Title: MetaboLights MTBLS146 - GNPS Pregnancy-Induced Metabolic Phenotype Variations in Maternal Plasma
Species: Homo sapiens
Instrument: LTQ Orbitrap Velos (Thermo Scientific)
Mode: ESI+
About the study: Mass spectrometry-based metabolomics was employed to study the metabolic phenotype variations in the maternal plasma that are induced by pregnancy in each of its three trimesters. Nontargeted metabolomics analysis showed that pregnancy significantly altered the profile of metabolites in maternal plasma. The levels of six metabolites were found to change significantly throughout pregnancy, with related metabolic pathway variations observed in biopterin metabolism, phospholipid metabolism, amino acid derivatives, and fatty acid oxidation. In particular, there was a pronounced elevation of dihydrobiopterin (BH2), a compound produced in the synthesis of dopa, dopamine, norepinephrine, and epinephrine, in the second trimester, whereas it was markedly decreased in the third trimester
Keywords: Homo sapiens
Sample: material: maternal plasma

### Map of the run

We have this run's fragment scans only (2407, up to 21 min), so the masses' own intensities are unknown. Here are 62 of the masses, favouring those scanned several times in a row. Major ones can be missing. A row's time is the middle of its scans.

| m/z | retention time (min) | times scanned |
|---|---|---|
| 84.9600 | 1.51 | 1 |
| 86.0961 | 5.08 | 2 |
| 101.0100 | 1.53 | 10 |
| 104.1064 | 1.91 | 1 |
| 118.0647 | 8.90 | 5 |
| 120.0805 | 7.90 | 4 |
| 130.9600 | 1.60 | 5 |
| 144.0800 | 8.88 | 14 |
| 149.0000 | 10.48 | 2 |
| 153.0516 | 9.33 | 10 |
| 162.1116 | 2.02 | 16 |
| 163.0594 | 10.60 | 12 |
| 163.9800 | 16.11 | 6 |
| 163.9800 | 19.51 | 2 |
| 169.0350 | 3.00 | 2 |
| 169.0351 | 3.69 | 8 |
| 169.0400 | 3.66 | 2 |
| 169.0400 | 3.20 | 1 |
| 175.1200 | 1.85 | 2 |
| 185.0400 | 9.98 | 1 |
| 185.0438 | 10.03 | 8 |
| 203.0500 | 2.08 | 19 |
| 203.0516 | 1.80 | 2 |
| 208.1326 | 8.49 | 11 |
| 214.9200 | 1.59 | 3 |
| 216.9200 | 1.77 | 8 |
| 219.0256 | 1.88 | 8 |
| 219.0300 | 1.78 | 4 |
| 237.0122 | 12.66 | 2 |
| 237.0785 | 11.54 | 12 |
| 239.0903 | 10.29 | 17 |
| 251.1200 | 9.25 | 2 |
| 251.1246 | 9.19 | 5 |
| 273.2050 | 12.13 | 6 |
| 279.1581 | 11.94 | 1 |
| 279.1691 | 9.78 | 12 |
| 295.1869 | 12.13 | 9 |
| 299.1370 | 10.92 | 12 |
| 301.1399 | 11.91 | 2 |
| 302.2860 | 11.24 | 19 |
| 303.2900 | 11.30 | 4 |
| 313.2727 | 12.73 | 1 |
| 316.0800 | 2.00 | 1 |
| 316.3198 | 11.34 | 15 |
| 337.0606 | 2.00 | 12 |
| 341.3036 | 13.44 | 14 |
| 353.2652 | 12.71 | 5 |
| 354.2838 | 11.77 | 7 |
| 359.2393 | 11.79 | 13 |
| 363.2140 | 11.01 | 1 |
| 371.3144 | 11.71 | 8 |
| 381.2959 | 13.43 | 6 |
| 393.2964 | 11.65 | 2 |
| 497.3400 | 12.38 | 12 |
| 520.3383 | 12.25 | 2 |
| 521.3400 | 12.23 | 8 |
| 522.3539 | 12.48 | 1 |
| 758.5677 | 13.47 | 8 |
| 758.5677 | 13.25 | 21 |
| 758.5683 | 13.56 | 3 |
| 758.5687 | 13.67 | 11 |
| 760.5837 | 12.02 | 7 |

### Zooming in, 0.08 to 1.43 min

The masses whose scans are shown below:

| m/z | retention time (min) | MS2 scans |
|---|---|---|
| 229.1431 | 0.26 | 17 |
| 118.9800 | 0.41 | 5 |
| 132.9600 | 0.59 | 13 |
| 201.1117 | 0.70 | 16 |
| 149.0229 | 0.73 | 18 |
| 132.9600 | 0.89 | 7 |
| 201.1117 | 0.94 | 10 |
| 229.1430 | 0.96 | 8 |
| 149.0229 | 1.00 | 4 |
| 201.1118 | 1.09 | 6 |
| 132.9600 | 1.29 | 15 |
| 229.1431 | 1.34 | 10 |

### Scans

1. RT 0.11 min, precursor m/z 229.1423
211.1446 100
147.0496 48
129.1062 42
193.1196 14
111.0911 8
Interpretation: Ion formula probably C12H21O4+. This scan alone may not settle the call. Some main peaks are unassigned, so the spectrum may be mixed.

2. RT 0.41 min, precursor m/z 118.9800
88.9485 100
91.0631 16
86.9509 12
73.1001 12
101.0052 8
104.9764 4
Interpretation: Reads as inorganic or metal-containing ion. This scan alone may not settle the call.

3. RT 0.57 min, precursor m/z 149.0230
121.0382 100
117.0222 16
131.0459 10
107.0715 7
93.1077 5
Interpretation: Ion formula probably C8H5O3+. This scan alone may not settle the call. Some main peaks are unassigned, so the spectrum may be mixed.

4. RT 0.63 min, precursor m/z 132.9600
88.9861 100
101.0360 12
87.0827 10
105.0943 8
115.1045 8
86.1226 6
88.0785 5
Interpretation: Reads as inorganic or metal-containing ion. This scan alone may not settle the call.

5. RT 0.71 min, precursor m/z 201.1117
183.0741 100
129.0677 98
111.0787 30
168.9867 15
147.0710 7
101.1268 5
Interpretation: Ion formula probably C10H17O4+. This scan alone may not settle the call. Some main peaks are unassigned, so the spectrum may be mixed.

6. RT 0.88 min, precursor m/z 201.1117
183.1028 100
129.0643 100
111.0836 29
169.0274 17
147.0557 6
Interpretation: Ion formula probably C10H17O4+. This scan alone may not settle the call. Some main peaks are unassigned, so the spectrum may be mixed.

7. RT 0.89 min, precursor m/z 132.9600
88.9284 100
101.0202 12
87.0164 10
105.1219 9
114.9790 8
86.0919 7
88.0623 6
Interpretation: Reads as inorganic or metal-containing ion. This scan alone may not settle the call.

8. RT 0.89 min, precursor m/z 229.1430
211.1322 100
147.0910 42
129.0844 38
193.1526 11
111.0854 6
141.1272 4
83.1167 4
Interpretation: Ion formula probably C12H21O4+. This scan alone may not settle the call.
Assigned peaks: 211.1322 = C12H19O3+ loss of H2O | 141.1272 = C9H17O+ loss of C3H4O3

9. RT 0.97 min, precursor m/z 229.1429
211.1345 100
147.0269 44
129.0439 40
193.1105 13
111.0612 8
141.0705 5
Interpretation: Ion formula probably C12H21O4+.
Assigned peaks: 211.1345 = C12H19O3+ loss of H2O | 141.0705 = C11H9+

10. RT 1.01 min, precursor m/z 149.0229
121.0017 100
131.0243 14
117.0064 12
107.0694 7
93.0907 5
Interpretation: Ion formula probably C8H5O3+. This scan alone may not settle the call. Some main peaks are unassigned, so the spectrum may be mixed.

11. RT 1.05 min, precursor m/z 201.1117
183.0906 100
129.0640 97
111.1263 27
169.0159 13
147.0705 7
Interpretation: Ion formula probably C10H17O4+. This scan alone may not settle the call. Some main peaks are unassigned, so the spectrum may be mixed.

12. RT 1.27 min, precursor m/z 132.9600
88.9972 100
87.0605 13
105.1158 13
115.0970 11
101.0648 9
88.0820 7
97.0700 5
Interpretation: Reads as inorganic or metal-containing ion. This scan alone may not settle the call.

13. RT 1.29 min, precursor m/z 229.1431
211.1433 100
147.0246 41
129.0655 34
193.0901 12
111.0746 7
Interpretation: Ion formula probably C12H21O4+. This scan alone may not settle the call. Some main peaks are unassigned, so the spectrum may be mixed.

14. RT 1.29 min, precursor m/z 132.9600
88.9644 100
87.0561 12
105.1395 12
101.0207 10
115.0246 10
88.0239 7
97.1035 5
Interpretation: Reads as inorganic or metal-containing ion. This scan alone may not settle the call.

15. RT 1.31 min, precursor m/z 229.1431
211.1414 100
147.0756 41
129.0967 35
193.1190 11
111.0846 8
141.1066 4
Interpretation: Ion formula probably C12H21O4+. This scan alone may not settle the call. Some main peaks are unassigned, so the spectrum may be mixed.

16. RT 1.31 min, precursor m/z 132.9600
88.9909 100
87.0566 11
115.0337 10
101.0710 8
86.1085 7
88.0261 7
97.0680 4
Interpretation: Reads as inorganic or metal-containing ion. This scan alone may not settle the call.

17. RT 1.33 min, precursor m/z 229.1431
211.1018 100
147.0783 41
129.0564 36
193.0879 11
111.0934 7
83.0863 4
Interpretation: Ion formula probably C12H21O4+. This scan alone may not settle the call. Some main peaks are unassigned, so the spectrum may be mixed.

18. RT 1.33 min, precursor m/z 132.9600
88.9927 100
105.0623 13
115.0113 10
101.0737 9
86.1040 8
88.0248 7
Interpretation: Reads as inorganic or metal-containing ion. This scan alone may not settle the call.

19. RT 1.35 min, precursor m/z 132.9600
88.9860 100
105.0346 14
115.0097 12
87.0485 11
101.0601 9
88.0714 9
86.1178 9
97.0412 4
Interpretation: Reads as inorganic or metal-containing ion. This scan alone may not settle the call.

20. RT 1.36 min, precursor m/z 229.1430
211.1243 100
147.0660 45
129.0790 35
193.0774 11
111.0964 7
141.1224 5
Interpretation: The ion is C12H21O4+. This scan alone may not settle the call. Some main peaks are unassigned, so the spectrum may be mixed.

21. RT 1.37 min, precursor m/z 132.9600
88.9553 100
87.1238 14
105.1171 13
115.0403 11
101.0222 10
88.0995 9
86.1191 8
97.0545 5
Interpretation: Reads as inorganic or metal-containing ion. This scan alone may not settle the call.

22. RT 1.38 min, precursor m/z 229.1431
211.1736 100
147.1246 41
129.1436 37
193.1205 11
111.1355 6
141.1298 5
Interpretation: The ion is C12H21O4+. This scan alone may not settle the call. Some main peaks are unassigned, so the spectrum may be mixed.

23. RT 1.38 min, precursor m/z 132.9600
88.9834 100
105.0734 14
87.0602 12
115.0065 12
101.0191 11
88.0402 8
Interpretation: Reads as inorganic or metal-containing ion. This scan alone may not settle the call.

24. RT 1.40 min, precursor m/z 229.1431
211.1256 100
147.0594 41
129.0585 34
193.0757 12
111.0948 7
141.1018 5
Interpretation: Ion formula probably C12H21O4+. This scan alone may not settle the call. Some main peaks are unassigned, so the spectrum may be mixed.

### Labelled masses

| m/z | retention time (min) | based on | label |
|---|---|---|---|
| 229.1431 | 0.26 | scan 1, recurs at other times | tentatively C12H21O4+ (the spectrum may be mixed) (perhaps background, or a peak's tail) |
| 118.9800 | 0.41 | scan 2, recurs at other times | probably an inorganic or metal-containing ion (perhaps background, or a peak's tail) |
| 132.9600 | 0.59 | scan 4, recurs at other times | probably an inorganic or metal-containing ion (perhaps background, or a peak's tail) |
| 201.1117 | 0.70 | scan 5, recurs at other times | tentatively C10H17O4+ (the spectrum may be mixed) (perhaps background, or a peak's tail) |
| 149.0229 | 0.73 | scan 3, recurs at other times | tentatively C8H5O3+ (the spectrum may be mixed) (perhaps background, or a peak's tail) |
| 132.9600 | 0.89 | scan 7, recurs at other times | probably an inorganic or metal-containing ion (perhaps background, or a peak's tail) |
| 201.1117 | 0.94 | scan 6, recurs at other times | tentatively C10H17O4+ (the spectrum may be mixed) (perhaps background, or a peak's tail) |
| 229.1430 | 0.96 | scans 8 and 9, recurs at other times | tentatively C12H21O4+ (perhaps background, or a peak's tail) |
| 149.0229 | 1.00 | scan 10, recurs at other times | tentatively C8H5O3+ (the spectrum may be mixed) (perhaps background, or a peak's tail) |
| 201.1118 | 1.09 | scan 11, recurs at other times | tentatively C10H17O4+ (the spectrum may be mixed) (perhaps background, or a peak's tail) |
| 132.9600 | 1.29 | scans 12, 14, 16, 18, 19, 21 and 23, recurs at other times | probably an inorganic or metal-containing ion (perhaps background, or a peak's tail) |
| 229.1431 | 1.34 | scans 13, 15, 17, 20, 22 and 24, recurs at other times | tentatively C12H21O4+ (the spectrum may be mixed) (perhaps background, or a peak's tail) |